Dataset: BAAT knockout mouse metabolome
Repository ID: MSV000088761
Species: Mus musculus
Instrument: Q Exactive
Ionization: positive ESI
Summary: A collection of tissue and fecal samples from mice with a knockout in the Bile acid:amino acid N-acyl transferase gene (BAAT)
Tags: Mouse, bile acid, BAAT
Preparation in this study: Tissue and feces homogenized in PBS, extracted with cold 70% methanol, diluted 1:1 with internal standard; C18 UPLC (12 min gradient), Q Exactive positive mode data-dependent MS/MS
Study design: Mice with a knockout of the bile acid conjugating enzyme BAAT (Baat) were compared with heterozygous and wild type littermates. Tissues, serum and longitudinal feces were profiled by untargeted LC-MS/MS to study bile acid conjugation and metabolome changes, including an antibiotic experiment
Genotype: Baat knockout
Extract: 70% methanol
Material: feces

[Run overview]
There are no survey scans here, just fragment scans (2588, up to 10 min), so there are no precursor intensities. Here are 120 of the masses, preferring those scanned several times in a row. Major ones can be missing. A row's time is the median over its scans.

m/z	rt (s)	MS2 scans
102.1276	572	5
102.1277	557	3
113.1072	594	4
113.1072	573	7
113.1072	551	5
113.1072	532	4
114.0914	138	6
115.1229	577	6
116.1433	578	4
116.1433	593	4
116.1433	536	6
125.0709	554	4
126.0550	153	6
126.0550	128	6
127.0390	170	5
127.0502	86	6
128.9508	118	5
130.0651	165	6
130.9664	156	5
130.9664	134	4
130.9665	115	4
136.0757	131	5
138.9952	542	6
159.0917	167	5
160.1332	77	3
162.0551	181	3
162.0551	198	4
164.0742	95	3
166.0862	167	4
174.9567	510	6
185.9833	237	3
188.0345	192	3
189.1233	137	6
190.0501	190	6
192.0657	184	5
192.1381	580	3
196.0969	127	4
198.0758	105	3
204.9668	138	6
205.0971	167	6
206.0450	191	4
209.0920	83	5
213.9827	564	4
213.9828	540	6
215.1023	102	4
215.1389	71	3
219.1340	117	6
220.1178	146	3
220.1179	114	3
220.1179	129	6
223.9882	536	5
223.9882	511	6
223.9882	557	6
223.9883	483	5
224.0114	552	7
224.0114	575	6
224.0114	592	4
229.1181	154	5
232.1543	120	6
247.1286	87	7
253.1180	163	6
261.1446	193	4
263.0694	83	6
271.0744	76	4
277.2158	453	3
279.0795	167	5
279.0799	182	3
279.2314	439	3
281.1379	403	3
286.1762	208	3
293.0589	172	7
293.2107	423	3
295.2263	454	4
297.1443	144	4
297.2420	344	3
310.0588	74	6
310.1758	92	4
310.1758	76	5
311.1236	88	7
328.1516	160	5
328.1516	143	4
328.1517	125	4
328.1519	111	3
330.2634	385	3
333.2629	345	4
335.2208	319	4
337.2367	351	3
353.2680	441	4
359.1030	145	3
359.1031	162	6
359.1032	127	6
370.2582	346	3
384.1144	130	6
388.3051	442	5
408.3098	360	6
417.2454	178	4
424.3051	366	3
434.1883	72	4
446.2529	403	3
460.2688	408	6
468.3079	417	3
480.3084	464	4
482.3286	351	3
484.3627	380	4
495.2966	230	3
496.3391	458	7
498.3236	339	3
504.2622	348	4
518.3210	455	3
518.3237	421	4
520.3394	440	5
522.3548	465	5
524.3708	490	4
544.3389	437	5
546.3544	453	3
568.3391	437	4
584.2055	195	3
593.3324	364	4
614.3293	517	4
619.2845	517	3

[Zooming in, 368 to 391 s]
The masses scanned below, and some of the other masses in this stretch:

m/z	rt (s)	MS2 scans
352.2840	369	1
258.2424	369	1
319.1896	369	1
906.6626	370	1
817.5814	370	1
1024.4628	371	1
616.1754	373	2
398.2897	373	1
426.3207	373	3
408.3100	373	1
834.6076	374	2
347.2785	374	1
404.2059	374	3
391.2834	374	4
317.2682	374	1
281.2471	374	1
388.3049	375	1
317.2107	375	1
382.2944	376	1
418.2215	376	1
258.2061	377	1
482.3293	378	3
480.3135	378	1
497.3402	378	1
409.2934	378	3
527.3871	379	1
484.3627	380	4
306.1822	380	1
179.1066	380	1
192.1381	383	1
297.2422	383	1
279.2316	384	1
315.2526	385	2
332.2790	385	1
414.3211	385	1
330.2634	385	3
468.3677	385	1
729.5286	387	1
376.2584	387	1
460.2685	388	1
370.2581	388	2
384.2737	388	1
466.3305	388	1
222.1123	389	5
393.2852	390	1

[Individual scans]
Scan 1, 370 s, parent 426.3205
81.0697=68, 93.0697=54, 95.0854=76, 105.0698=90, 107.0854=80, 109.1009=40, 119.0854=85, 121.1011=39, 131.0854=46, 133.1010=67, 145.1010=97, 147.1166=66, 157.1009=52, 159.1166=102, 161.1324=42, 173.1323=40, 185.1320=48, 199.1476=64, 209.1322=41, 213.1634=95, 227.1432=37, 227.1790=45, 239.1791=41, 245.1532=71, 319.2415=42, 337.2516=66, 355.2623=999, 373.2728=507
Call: [M+NH4]+, C24H40O5, CC(CCC(=O)O)C1CCC2C3C(O)CC4CC(O)CCC4(C)C3CC(O)C12C, cholic acid [level 2] A positional isomer or stereoisomer could give the same spectrum. Compound class: Lipids and lipid-like molecules / Steroids and steroid derivatives.
Peak assignments: 81.0697 = C6H9+; 93.0697 = C7H9+; 95.0854 = C7H11+; 105.0698 = C8H9+; 107.0854 = C8H11+; 109.1009 = C8H13+; 119.0854 = C9H11+; 121.1011 = C9H13+; 131.0854 = C10H11+; 133.1010 = C10H13+; 145.1010 = C11H13+; 147.1166 = C11H15+; 157.1009 = C12H13+; 159.1166 = C12H15+; 161.1324 = C12H17+; 173.1323 = C13H17+; 185.1320 = C14H17+; 199.1476 = C15H19+; 209.1322 = C16H17+; 213.1634 = C16H21+; 227.1432 = C16H19O+; 227.1790 = C17H23+; 337.2516 = C24H33O+; 355.2623 = C24H35O2+; 373.2728 = C24H37O3+ loss of 2 H2O + NH3

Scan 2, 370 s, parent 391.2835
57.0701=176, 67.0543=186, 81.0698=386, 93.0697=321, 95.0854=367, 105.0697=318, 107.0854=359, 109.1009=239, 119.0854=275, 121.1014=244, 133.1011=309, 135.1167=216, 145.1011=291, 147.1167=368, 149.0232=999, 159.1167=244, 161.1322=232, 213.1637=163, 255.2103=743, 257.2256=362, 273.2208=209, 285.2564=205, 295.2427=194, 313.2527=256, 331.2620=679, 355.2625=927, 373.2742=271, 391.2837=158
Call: The ion is C24H39O4+. Confidence 1.00. Likely class: Steroids and steroid derivatives.
Peak assignments: 57.0701 = C4H9+; 67.0543 = C5H7+; 81.0698 = C6H9+; 93.0697 = C7H9+; 95.0854 = C7H11+; 105.0697 = C8H9+; 107.0854 = C8H11+; 109.1009 = C8H13+; 119.0854 = C9H11+; 121.1014 = C9H13+; 133.1011 = C10H13+; 135.1167 = C10H15+; 145.1011 = C11H13+; 147.1167 = C11H15+; 149.0232 = C8H5O3+; 159.1167 = C12H15+; 161.1322 = C12H17+; 213.1637 = C16H21+; 255.2103 = C19H27+; 257.2256 = C19H29+; 273.2208 = C19H29O+; 285.2564 = C21H33+; 295.2427 = C22H31+; 313.2527 = C22H33O+ loss of C2H6O3; 331.2620 = C22H35O2+ loss of C2H4O2; 355.2625 = C24H35O2+ loss of 2 H2O; 373.2742 = C24H37O3+ loss of H2O; 391.2837 = C24H39O4+ (precursor)

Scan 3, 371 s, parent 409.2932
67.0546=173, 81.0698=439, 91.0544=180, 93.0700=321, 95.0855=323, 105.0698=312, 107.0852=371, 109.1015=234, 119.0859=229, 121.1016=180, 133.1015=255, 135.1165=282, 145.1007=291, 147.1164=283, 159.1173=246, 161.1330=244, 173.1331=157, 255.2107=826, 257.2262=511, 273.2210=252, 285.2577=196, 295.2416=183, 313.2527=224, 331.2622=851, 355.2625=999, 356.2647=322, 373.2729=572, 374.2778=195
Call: Appears at about the same time as scan 1, and the two masses fit one molecule, C24H40O5, as [M+NH4]+ there and [M+H]+ here. The ion is then C24H41O5+.
Peak assignments: 67.0546 = C5H7+; 81.0698 = C6H9+; 91.0544 = C7H7+; 93.0700 = C7H9+; 95.0855 = C7H11+; 105.0698 = C8H9+; 107.0852 = C8H11+; 109.1015 = C8H13+; 119.0859 = C9H11+; 121.1016 = C9H13+; 133.1015 = C10H13+; 135.1165 = C10H15+; 145.1007 = C11H13+; 147.1164 = C11H15+; 159.1173 = C12H15+; 161.1330 = C12H17+; 173.1331 = C13H17+; 257.2262 = C19H29+; 273.2210 = C19H29O+; 355.2625 = C24H35O2+ loss of 3 H2O; 373.2729 = C24H37O3+ loss of 2 H2O

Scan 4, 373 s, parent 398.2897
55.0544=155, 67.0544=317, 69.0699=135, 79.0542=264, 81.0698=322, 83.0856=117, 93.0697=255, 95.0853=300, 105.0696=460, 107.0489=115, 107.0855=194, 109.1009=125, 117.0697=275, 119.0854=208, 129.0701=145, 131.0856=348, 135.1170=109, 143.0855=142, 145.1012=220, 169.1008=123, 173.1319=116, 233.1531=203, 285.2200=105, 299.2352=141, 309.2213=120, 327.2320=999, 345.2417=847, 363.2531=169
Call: Likely formula C22H36O5 ([M+NH4]+, ion C22H40NO5+). Confidence 0.96. Likely class: Fatty Acyls.
Peak assignments: 55.0544 = C4H7+; 67.0544 = C5H7+; 69.0699 = C5H9+; 79.0542 = C6H7+; 81.0698 = C6H9+; 83.0856 = C6H11+; 93.0697 = C7H9+; 95.0853 = C7H11+; 105.0696 = C8H9+; 107.0489 = C7H7O+; 107.0855 = C8H11+; 109.1009 = C8H13+; 117.0697 = C9H9+; 119.0854 = C9H11+; 129.0701 = C10H9+; 131.0856 = C10H11+; 135.1170 = C10H15+; 143.0855 = C11H11+; 145.1012 = C11H13+; 169.1008 = C13H13+; 173.1319 = C13H17+; 285.2200 = C20H29O+; 309.2213 = C22H29O+; 327.2320 = C22H31O2+; 345.2417 = C22H33O3+ loss of 2 H2O + NH3; 363.2531 = C22H35O4+ loss of H2O + NH3
Structure candidates for C22H36O5 [M+NH4]+, most likely first: 0.18 Limaprost, CCCCC(C)CC(O)C=CC1C(O)CC(=O)C1CCCCC=CC(=O)O; 0.09 CCCCCCCC(=O)C=CC1C(O)CC(=O)C1CCCCCCC(=O)O; 0.09 1a,1b-dihomo-PGE2 (LMFA03010155), CCCCCC(O)C=CC1C(O)CC(=O)C1CC=CCCCCCC(=O)O; 0.08 C=CC(O)(CC=CC1C(O)CC(=O)C1CCCCCCC(=O)O)CCCC; 0.08 Dihomo-PGI2, CCCCCC(O)C=CC1C(O)CC2OC(=CCCCCCC(=O)O)CC21; 0.48 not listed

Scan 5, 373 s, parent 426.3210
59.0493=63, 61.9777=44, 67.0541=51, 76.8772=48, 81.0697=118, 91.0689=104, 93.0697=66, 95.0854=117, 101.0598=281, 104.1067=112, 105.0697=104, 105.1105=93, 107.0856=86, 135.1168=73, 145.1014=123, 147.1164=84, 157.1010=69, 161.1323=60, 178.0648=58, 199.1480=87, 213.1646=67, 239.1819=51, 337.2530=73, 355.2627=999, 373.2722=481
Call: The ion is C24H44NO5+. Confidence 1.00. Likely class: Steroids and steroid derivatives.
Peak assignments: 59.0493 = C3H7O+; 67.0541 = C5H7+; 81.0697 = C6H9+; 93.0697 = C7H9+; 95.0854 = C7H11+; 101.0598 = C5H9O2+; 105.0697 = C8H9+; 107.0856 = C8H11+; 135.1168 = C10H15+; 145.1014 = C11H13+; 147.1164 = C11H15+; 157.1010 = C12H13+; 161.1323 = C12H17+; 199.1480 = C15H19+; 337.2530 = C24H33O+; 355.2627 = C24H35O2+; 373.2722 = C24H37O3+ loss of 2 H2O + NH3

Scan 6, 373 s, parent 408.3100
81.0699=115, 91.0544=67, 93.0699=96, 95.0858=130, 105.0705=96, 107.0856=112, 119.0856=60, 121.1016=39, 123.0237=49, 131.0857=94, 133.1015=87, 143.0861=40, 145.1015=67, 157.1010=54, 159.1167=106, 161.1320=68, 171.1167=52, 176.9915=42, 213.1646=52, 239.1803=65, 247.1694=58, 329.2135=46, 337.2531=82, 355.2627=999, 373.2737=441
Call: The ion is C24H42NO4+. Confidence 1.00. Likely class: Steroids and steroid derivatives.
Peak assignments: 81.0699 = C6H9+; 91.0544 = C7H7+; 93.0699 = C7H9+; 95.0858 = C7H11+; 105.0705 = C8H9+; 107.0856 = C8H11+; 119.0856 = C9H11+; 131.0857 = C10H11+; 133.1015 = C10H13+; 143.0861 = C11H11+; 145.1015 = C11H13+; 157.1010 = C12H13+; 159.1167 = C12H15+; 161.1320 = C12H17+; 171.1167 = C13H15+; 247.1694 = C16H23O2+; 337.2531 = C24H33O+; 355.2627 = C24H35O2+ loss of 2 H2O + NH3; 373.2737 = C24H37O3+ loss of H2O + NH3
Structure candidates for C24H38O4 [M+NH4]+, most likely first: 0.37 Apocholic acid, CC(CCC(=O)O)C1CCC2=C3CCC4CC(O)CCC4(C)C3CC(O)C21C; 0.07 7alpha-hydroxy-3-oxo-5beta-cholan-24-oate, CC(CCC(=O)O)C1CCC2C3C(O)CC4CC(=O)CCC4(C)C3CCC12C; 0.56 not listed

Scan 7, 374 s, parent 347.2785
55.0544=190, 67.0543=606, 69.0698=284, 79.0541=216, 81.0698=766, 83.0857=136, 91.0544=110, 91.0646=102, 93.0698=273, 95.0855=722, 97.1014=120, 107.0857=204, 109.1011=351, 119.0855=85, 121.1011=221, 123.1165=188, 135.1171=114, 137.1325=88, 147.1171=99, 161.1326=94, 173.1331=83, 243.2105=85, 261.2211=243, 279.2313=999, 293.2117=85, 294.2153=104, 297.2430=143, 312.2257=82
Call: Likely formula C19H38O5 ([M+H]+, ion C19H39O5+). Confidence 0.96. Likely class: Fatty Acyls.
Peak assignments: 55.0544 = C4H7+; 67.0543 = C5H7+; 69.0698 = C5H9+; 79.0541 = C6H7+; 81.0698 = C6H9+; 83.0857 = C6H11+; 91.0544 = C7H7+; 93.0698 = C7H9+; 95.0855 = C7H11+; 97.1014 = C7H13+; 107.0857 = C8H11+; 109.1011 = C8H13+; 119.0855 = C9H11+; 121.1011 = C9H13+; 123.1165 = C9H15+; 135.1171 = C10H15+; 137.1325 = C10H17+; 147.1171 = C11H15+; 161.1326 = C12H17+; 173.1331 = C13H17+; 243.2105 = C18H27+; 261.2211 = C18H29O+; 279.2313 = C18H31O2+; 297.2430 = C18H33O3+

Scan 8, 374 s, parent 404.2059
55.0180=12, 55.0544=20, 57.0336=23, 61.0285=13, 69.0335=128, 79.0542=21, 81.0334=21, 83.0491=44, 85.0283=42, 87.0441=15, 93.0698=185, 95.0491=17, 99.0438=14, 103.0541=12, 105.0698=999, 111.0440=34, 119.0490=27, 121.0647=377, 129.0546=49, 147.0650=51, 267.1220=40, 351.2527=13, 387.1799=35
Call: Likely formula C22H26O6 ([M+NH4]+, ion C22H30NO6+). Confidence 0.97.
Peak assignments: 69.0335 = C4H5O+; 83.0491 = C5H7O+; 85.0283 = C4H5O2+; 93.0698 = C7H9+; 105.0698 = C8H9+; 121.0647 = C8H9O+; 129.0546 = C6H9O3+; 147.0650 = C6H11O4+; 267.1220 = C14H19O5+
Structure candidates for C22H26O6 [M+NH4]+, most likely first: 0.47 Cc1ccc(C2OC3COC(c4ccc(C)cc4)OC3C(C(O)CO)O2)cc1; 0.09 Cc1ccc(C2OCC(C(O)C(O)C3COC(c4ccc(C)cc4)O3)O2)cc1; 0.04 Cc1ccccc1C1OC2COC(c3ccccc3C)OC2C(C(O)CO)O1; 0.03 Cc1ccc(C2OCC(C3OC(c4ccc(C)cc4)OC3C(O)CO)O2)cc1; 0.37 not listed

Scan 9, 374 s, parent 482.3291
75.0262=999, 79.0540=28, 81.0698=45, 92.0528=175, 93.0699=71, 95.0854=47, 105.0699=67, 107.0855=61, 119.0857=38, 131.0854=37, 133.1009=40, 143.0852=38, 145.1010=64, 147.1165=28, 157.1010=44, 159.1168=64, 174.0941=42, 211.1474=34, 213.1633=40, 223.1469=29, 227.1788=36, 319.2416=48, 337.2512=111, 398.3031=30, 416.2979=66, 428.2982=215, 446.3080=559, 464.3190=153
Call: Likely formula C27H47NO4S ([M+H]+, ion C27H48NO4S+). Confidence 0.97. Likely class: Steroids and steroid derivatives.
Peak assignments: 75.0262 = C3H7S+; 81.0698 = C6H9+; 92.0528 = C3H10NS+; 93.0699 = C7H9+; 95.0854 = C7H11+; 105.0699 = C8H9+; 107.0855 = C8H11+; 145.1010 = C11H13+; 157.1010 = C12H13+; 159.1168 = C12H15+; 174.0941 = C8H16NOS+; 213.1633 = C16H21+; 319.2416 = C24H31+; 337.2512 = C24H33O+; 416.2979 = C26H42NOS+; 428.2982 = C27H42NOS+ loss of 3 H2O; 446.3080 = C27H44NO2S+ loss of 2 H2O; 464.3190 = C27H46NO3S+ loss of H2O
Structure candidates for C27H47NO4S [M+H]+, most likely first: 0.45 CSCCNC(=O)CCC(C)C1CCC2C3C(O)CC4CC(O)CCC4(C)C3CC(O)C12C; 0.14 CSCCNC(=O)CCC(C)C1CCC2C3C(O)C(O)C4CC(O)CCC4(C)C3CCC12C; 0.03 CSCCNC(=O)CCC(C)C1C(O)CC2C3C(O)CC4CC(O)CCC4(C)C3CCC21C (in silico); 0.38 not listed

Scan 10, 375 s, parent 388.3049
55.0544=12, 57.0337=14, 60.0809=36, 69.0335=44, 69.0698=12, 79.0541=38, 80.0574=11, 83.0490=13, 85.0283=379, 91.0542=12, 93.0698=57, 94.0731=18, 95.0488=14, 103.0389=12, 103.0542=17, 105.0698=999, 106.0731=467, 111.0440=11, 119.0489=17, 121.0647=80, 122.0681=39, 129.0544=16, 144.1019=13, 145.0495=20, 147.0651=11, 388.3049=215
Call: Ion formula probably C21H42NO5+. A better scan would help confirm this. Confidence 0.81.
Peak assignments: 69.0335 = C4H5O+; 85.0283 = C4H5O2+; 93.0698 = C7H9+; 105.0698 = C8H9+; 121.0647 = C8H9O+; 388.3049 = C21H42NO5+ (precursor)

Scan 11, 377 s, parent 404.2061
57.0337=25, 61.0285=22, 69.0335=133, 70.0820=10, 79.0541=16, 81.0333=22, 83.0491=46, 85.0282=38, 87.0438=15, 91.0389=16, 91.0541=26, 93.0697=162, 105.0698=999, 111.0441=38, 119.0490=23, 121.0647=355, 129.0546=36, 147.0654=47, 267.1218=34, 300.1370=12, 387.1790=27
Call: Likely formula C22H26O6 ([M+NH4]+, ion C22H30NO6+). Confidence 0.98.
Peak assignments: 69.0335 = C4H5O+; 83.0491 = C5H7O+; 93.0697 = C7H9+; 105.0698 = C8H9+; 121.0647 = C8H9O+; 147.0654 = C6H11O4+
Structure candidates for C22H26O6 [M+NH4]+, most likely first: 0.47 Cc1ccc(C2OC3COC(c4ccc(C)cc4)OC3C(C(O)CO)O2)cc1; 0.09 Cc1ccc(C2OCC(C(O)C(O)C3COC(c4ccc(C)cc4)O3)O2)cc1; 0.04 Cc1ccccc1C1OC2COC(c3ccccc3C)OC2C(C(O)CO)O1; 0.03 Cc1ccc(C2OCC(C3OC(c4ccc(C)cc4)OC3C(O)CO)O2)cc1; 0.37 not listed

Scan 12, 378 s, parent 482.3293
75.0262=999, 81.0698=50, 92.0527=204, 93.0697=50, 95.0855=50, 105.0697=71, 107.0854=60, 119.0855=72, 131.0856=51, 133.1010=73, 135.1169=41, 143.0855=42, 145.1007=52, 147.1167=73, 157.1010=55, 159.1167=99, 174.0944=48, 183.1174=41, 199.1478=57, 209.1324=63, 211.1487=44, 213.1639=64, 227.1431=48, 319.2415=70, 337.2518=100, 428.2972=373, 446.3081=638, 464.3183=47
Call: The ion is C27H48NO4S+. Confidence 1.00. Likely class: Steroids and steroid derivatives.
Peak assignments: 75.0262 = C3H7S+; 81.0698 = C6H9+; 92.0527 = C3H10NS+; 93.0697 = C7H9+; 95.0855 = C7H11+; 105.0697 = C8H9+; 107.0854 = C8H11+; 119.0855 = C9H11+; 131.0856 = C10H11+; 133.1010 = C10H13+; 135.1169 = C10H15+; 143.0855 = C11H11+; 145.1007 = C11H13+; 147.1167 = C11H15+; 157.1010 = C12H13+; 159.1167 = C12H15+; 174.0944 = C8H16NOS+; 183.1174 = C14H15+; 199.1478 = C15H19+; 209.1324 = C16H17+; 211.1487 = C16H19+; 213.1639 = C16H21+; 227.1431 = C16H19O+; 319.2415 = C24H31+; 337.2518 = C24H33O+; 428.2972 = C27H42NOS+ loss of 3 H2O; 446.3081 = C27H44NO2S+ loss of 2 H2O; 464.3183 = C27H46NO3S+ loss of H2O

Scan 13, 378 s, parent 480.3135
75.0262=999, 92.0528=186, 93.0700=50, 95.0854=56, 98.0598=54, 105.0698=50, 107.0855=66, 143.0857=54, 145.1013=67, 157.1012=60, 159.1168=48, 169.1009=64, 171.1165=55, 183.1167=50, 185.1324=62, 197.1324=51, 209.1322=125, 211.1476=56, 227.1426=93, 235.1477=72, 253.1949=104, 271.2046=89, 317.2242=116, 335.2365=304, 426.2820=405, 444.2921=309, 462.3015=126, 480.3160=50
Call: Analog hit: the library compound | CSCCNC1CCC2(C)C(C1)CC(O)C1C2CC(O)C2(C)C(C(C)CCC(=O)O)CCC12 | [M+H]+ | delta -2.0157 | -H2. Likely C27H45NO4S, observed as [M+H]+. The formula is firmer than the structure.
Peak assignments: 75.0262 = C3H7S+; 92.0528 = C3H10NS+; 93.0700 = C7H9+; 95.0854 = C7H11+; 105.0698 = C8H9+; 107.0855 = C8H11+; 143.0857 = C11H11+; 145.1013 = C11H13+; 157.1012 = C12H13+; 159.1168 = C12H15+; 169.1009 = C13H13+; 171.1165 = C13H15+; 183.1167 = C14H15+; 185.1324 = C14H17+; 197.1324 = C15H17+; 209.1322 = C16H17+; 211.1476 = C16H19+; 227.1426 = C16H19O+; 335.2365 = C24H31O+; 444.2921 = C27H42NO2S+ loss of 2 H2O; 462.3015 = C27H44NO3S+ loss of H2O; 480.3160 = C27H46NO4S+ (precursor)

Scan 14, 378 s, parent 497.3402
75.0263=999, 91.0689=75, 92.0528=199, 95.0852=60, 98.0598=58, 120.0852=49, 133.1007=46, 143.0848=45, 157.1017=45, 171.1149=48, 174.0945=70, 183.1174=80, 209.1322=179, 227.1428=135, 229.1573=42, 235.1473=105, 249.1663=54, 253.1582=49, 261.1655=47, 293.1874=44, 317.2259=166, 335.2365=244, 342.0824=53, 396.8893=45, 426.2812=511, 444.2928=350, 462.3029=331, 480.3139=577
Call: Comes out with scan 13, and the two masses fit one molecule, C27H45NO4S, as [M+H]+ there and [M+NH4]+ here. Likely CSCCNC(=O)CCC(C)C1CCC2C3C(=O)CC4CC(O)CCC4(C)C3CC(O)C12C (C27H45NO4S, [M+NH4]+). Confidence 0.74. Likely class: Steroids and steroid derivatives.
Peak assignments: 75.0263 = C3H7S+; 92.0528 = C3H10NS+; 95.0852 = C7H11+; 98.0598 = C5H8NO+; 133.1007 = C10H13+; 143.0848 = C11H11+; 157.1017 = C12H13+; 174.0945 = C8H16NOS+ from *C(C)CCC(=O)NCCSC; 183.1174 = C14H15+; 227.1428 = C16H19O+; 249.1663 = C16H25S+; 426.2812 = C27H40NOS+; 444.2928 = C27H42NO2S+ loss of 2 H2O + NH3; 462.3029 = C27H44NO3S+ loss of H2O + NH3; 480.3139 = C27H46NO4S+ loss of NH3
Structure candidates for C27H45NO4S [M+NH4]+, most likely first: 0.74 CSCCNC(=O)CCC(C)C1CCC2C3C(=O)CC4CC(O)CCC4(C)C3CC(O)C12C; 0.26 not listed

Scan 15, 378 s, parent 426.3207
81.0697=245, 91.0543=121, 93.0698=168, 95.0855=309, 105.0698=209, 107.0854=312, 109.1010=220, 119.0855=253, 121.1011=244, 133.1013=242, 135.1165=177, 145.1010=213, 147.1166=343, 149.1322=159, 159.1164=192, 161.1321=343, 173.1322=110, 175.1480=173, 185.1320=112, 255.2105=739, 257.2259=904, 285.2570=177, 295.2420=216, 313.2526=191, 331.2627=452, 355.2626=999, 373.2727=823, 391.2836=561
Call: Likely formula C24H40O5 ([M+NH4]+, ion C24H44NO5+). Confidence 0.99. Likely class: Steroids and steroid derivatives.
Peak assignments: 81.0697 = C6H9+; 91.0543 = C7H7+; 93.0698 = C7H9+; 95.0855 = C7H11+; 105.0698 = C8H9+; 107.0854 = C8H11+; 109.1010 = C8H13+; 119.0855 = C9H11+; 121.1011 = C9H13+; 133.1013 = C10H13+; 135.1165 = C10H15+; 145.1010 = C11H13+; 147.1166 = C11H15+; 149.1322 = C11H17+; 159.1164 = C12H15+; 161.1321 = C12H17+; 173.1322 = C13H17+; 175.1480 = C13H19+; 185.1320 = C14H17+; 285.2570 = C21H33+; 295.2420 = C22H31+; 313.2526 = C22H33O+; 331.2627 = C22H35O2+; 355.2626 = C24H35O2+; 373.2727 = C24H37O3+ loss of 2 H2O + NH3; 391.2836 = C24H39O4+ loss of H2O + NH3

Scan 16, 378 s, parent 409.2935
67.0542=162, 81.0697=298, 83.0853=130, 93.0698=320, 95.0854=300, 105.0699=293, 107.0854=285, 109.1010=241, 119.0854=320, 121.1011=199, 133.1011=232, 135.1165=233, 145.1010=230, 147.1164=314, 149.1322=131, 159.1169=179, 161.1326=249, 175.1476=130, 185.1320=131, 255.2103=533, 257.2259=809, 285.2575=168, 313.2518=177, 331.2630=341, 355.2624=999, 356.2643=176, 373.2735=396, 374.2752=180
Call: Appears at about the same time as scan 1, and together they fit one molecule, C24H40O5, as [M+NH4]+ there and [M+H]+ here. So this ion is probably C24H41O5+.
Peak assignments: 67.0542 = C5H7+; 81.0697 = C6H9+; 83.0853 = C6H11+; 93.0698 = C7H9+; 95.0854 = C7H11+; 105.0699 = C8H9+; 107.0854 = C8H11+; 109.1010 = C8H13+; 119.0854 = C9H11+; 121.1011 = C9H13+; 133.1011 = C10H13+; 135.1165 = C10H15+; 145.1010 = C11H13+; 147.1164 = C11H15+; 149.1322 = C11H17+; 159.1169 = C12H15+; 161.1326 = C12H17+; 175.1476 = C13H19+; 185.1320 = C14H17+; 257.2259 = C19H29+; 285.2575 = C21H33+; 313.2518 = C22H33O+; 331.2630 = C22H35O2+ loss of C2H6O3; 355.2624 = C24H35O2+ loss of 3 H2O; 373.2735 = C24H37O3+ loss of 2 H2O

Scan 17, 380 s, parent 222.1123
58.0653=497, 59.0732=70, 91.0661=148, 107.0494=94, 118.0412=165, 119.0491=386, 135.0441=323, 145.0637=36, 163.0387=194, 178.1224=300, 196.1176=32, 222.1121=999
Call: The ion is C12H16NO3+. Confidence 1.00.
Peak assignments: 58.0653 = C3H8N+; 107.0494 = C7H7O+; 118.0412 = C8H6O+•; 119.0491 = C8H7O+; 135.0441 = C8H7O2+ loss of C4H9NO; 145.0637 = C10H9O+ loss of C2H7NO2; 163.0387 = C9H7O3+ loss of C3H9N; 178.1224 = C11H16NO+ loss of CO2; 222.1121 = C12H16NO3+ (precursor)

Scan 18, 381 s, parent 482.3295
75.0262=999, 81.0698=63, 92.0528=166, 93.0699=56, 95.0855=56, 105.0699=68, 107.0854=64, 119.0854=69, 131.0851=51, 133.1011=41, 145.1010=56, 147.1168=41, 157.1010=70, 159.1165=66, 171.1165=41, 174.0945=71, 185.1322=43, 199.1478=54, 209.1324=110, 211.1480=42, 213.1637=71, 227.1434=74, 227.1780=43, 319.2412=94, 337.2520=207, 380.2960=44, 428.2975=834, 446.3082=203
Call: The ion is C27H48NO4S+. Confidence 1.00. Likely class: Steroids and steroid derivatives.
Peak assignments: 75.0262 = C3H7S+; 81.0698 = C6H9+; 92.0528 = C3H10NS+; 93.0699 = C7H9+; 95.0855 = C7H11+; 105.0699 = C8H9+; 107.0854 = C8H11+; 119.0854 = C9H11+; 131.0851 = C10H11+; 133.1011 = C10H13+; 145.1010 = C11H13+; 147.1168 = C11H15+; 157.1010 = C12H13+; 159.1165 = C12H15+; 171.1165 = C13H15+; 174.0945 = C8H16NOS+; 185.1322 = C14H17+; 199.1478 = C15H19+; 209.1324 = C16H17+; 211.1480 = C16H19+; 213.1637 = C16H21+; 227.1434 = C16H19O+; 319.2412 = C24H31+; 337.2520 = C24H33O+; 380.2960 = C26H38NO+; 428.2975 = C27H42NOS+ loss of 3 H2O; 446.3082 = C27H44NO2S+ loss of 2 H2O

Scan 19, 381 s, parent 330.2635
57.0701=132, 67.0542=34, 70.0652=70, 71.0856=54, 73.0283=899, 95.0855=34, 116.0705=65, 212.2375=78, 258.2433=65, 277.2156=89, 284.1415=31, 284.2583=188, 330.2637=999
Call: The ion is C18H36NO4+. Confidence 0.99.
Peak assignments: 57.0701 = C4H9+; 70.0652 = C4H8N+; 71.0856 = C5H11+; 73.0283 = C3H5O2+; 116.0705 = C5H10NO2+; 212.2375 = C14H30N+; 258.2433 = C15H32NO2+ loss of C3H4O2; 277.2156 = C18H29O2+ loss of 2 H2O + NH3; 284.2583 = C17H34NO2+ loss of CH2O2; 330.2637 = C18H36NO4+ (precursor)

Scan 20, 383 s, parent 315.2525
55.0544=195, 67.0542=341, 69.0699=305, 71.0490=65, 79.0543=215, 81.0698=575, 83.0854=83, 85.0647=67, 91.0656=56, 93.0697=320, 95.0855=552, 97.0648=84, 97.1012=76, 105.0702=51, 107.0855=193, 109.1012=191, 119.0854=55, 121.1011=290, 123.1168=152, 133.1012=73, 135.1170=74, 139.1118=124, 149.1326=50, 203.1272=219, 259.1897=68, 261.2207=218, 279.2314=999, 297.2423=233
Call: Tentatively the lipid FA 18:1;O2 (C18H34O4, [M+H]+). Confidence 0.55.
Peak assignments: 55.0544 = C4H7+; 67.0542 = C5H7+; 69.0699 = C5H9+; 71.0490 = C4H7O+; 79.0543 = C6H7+; 81.0698 = C6H9+; 83.0854 = C6H11+; 85.0647 = C5H9O+; 93.0697 = C7H9+; 95.0855 = C7H11+; 97.0648 = C6H9O+; 97.1012 = C7H13+; 105.0702 = C8H9+; 107.0855 = C8H11+; 109.1012 = C8H13+; 119.0854 = C9H11+; 121.1011 = C9H13+; 123.1168 = C9H15+; 133.1012 = C10H13+; 135.1170 = C10H15+; 139.1118 = C9H15O+; 149.1326 = C11H17+; 203.1272 = C10H19O4+; 259.1897 = C14H27O4+ loss of C4H8; 261.2207 = C18H29O+ loss of 3 H2O; 279.2314 = C18H31O2+ loss of 2 H2O; 297.2423 = C18H33O3+ loss of H2O

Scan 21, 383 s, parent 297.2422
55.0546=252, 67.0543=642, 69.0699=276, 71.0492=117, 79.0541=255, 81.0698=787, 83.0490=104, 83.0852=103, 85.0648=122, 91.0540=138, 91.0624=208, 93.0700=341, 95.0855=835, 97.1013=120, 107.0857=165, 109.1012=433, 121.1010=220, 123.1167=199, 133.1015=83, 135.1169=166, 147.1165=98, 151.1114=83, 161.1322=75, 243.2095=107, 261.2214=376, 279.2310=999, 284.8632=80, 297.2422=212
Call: Appears at about the same time as scan 20, and together they fit one molecule, C18H34O4, as [M+H]+ there and [M+H-H2O]+ here. The ion is then C18H33O3+.
Peak assignments: 55.0546 = C4H7+; 67.0543 = C5H7+; 69.0699 = C5H9+; 71.0492 = C4H7O+; 79.0541 = C6H7+; 81.0698 = C6H9+; 83.0490 = C5H7O+; 83.0852 = C6H11+; 85.0648 = C5H9O+; 91.0540 = C7H7+; 93.0700 = C7H9+; 95.0855 = C7H11+; 97.1013 = C7H13+; 107.0857 = C8H11+; 109.1012 = C8H13+; 121.1010 = C9H13+; 123.1167 = C9H15+; 133.1015 = C10H13+; 135.1169 = C10H15+; 147.1165 = C11H15+; 151.1114 = C10H15O+; 161.1322 = C12H17+; 243.2095 = C18H27+ loss of 3 H2O; 261.2214 = C18H29O+ loss of 2 H2O; 279.2310 = C18H31O2+ loss of H2O; 297.2422 = C18H33O3+ (precursor)

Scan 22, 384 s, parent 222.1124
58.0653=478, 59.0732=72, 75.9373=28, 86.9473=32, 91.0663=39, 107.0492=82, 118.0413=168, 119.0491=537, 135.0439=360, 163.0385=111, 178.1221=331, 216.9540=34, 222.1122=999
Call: The ion is C12H16NO3+. Confidence 1.00.
Peak assignments: 58.0653 = C3H8N+; 107.0492 = C7H7O+; 118.0413 = C8H6O+•; 119.0491 = C8H7O+; 135.0439 = C8H7O2+ loss of C4H9NO; 163.0385 = C9H7O3+ loss of C3H9N; 178.1221 = C11H16NO+ loss of CO2; 222.1122 = C12H16NO3+ (precursor)

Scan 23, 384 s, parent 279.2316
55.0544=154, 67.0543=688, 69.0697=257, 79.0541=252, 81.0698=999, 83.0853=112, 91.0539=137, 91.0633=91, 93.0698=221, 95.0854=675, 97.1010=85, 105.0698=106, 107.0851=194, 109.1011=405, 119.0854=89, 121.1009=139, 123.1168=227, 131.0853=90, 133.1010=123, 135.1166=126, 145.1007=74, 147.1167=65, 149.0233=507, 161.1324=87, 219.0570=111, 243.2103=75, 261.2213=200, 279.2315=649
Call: Appears at about the same time as scan 20, and the two masses fit one molecule, C18H34O4, as [M+H]+ there and [M+H-2H2O]+ here. So this ion is probably C18H31O2+.
Peak assignments: 55.0544 = C4H7+; 67.0543 = C5H7+; 69.0697 = C5H9+; 79.0541 = C6H7+; 81.0698 = C6H9+; 83.0853 = C6H11+; 91.0539 = C7H7+; 93.0698 = C7H9+; 95.0854 = C7H11+; 97.1010 = C7H13+; 105.0698 = C8H9+; 107.0851 = C8H11+; 109.1011 = C8H13+; 119.0854 = C9H11+; 121.1009 = C9H13+; 123.1168 = C9H15+; 131.0853 = C10H11+; 133.1010 = C10H13+; 135.1166 = C10H15+; 145.1007 = C11H13+; 147.1167 = C11H15+; 161.1324 = C12H17+; 243.2103 = C18H27+ loss of 2 H2O; 261.2213 = C18H29O+ loss of H2O; 279.2315 = C18H31O2+ (precursor)

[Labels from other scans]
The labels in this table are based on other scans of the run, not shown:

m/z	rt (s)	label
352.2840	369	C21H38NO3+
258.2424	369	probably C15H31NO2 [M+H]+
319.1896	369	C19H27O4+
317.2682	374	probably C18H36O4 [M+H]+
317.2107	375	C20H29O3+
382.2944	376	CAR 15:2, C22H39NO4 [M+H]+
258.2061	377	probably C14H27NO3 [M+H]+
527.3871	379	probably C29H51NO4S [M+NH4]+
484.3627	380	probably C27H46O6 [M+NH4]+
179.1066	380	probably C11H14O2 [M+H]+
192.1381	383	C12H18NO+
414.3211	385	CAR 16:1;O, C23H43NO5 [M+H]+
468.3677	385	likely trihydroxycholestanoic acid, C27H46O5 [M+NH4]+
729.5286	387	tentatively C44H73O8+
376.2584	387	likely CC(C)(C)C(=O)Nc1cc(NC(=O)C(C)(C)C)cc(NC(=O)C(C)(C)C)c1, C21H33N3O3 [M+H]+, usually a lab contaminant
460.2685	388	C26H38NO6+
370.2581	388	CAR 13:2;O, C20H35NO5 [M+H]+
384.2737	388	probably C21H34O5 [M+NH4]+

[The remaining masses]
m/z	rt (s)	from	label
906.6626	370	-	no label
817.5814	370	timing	probably [2M+H]+ of the molecule that gives 426.3207 (putatively cholic acid)
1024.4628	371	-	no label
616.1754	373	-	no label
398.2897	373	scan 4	probably C22H36O5 [M+NH4]+
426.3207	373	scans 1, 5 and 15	putatively cholic acid, C24H40O5 [M+NH4]+
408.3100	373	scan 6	C24H42NO4+
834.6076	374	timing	probably [2M+NH4]+ of the molecule that gives 426.3207 (putatively cholic acid)
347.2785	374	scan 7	probably C19H38O5 [M+H]+
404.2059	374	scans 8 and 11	probably C22H26O6 [M+NH4]+
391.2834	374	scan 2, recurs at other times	C24H39O4+ (perhaps background, or a peak's tail)
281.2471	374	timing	probably [M+H-2H2O]+ of the molecule that gives 317.2682 (C18H36O4)
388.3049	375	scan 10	tentatively C21H42NO5+
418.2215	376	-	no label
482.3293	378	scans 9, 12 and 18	probably C27H47NO4S [M+H]+
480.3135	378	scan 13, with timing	probably [M+H]+ of the molecule that gives 497.3402 (C27H45NO4S)
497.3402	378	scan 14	likely CSCCNC(=O)CCC(C)C1CCC2C3C(=O)CC4CC(O)CCC4(C)C3CC(O)C12C, C27H45NO4S [M+NH4]+
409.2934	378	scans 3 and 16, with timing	probably [M+H]+ of the molecule that gives 426.3207 (putatively cholic acid)
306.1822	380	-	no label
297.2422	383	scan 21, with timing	probably [M+H-H2O]+ of the molecule that gives 315.2526 (tentatively FA 18:1;O2)
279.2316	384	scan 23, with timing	probably [M+H-2H2O]+ of the molecule that gives 315.2526 (tentatively FA 18:1;O2)
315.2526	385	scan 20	tentatively FA 18:1;O2, C18H34O4 [M+H]+
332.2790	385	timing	probably [M+NH4]+ of the molecule that gives 315.2526 (tentatively FA 18:1;O2)
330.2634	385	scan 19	C18H36NO4+
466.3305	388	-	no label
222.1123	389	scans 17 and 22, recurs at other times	C12H16NO3+ (perhaps background, or a peak's tail)
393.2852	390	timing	probably [M+NH4]+ of the molecule that gives 376.2584 (C21H33N3O3), usually a lab contaminant

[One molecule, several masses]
- At 373 s, 4 masses probably come from one molecule, putatively cholic acid (C24H40O5): 426.3207 [M+NH4]+, 409.2934 [M+H]+, 817.5814 [2M+H]+ and 834.6076 [2M+NH4]+.
- At 374 s, 2 masses probably come from one molecule, C18H36O4: 317.2682 [M+H]+ and 281.2471 [M+H-2H2O]+.
- At 378 s, 2 masses probably come from one molecule, likely CSCCNC(=O)CCC(C)C1CCC2C3C(=O)CC4CC(O)CCC4(C)C3CC(O)C12C (C27H45NO4S): 497.3402 [M+NH4]+ and 480.3135 [M+H]+.
- At 385 s, 4 masses probably come from one molecule, tentatively FA 18:1;O2 (C18H34O4): 315.2526 [M+H]+, 332.2790 [M+NH4]+, 297.2422 [M+H-H2O]+ and 279.2316 [M+H-2H2O]+.
- At 387 s, 2 masses probably come from one molecule, likely CC(C)(C)C(=O)Nc1cc(NC(=O)C(C)(C)C)cc(NC(=O)C(C)(C)C)c1 (C21H33N3O3), usually a lab contaminant: 376.2584 [M+H]+ and 393.2852 [M+NH4]+.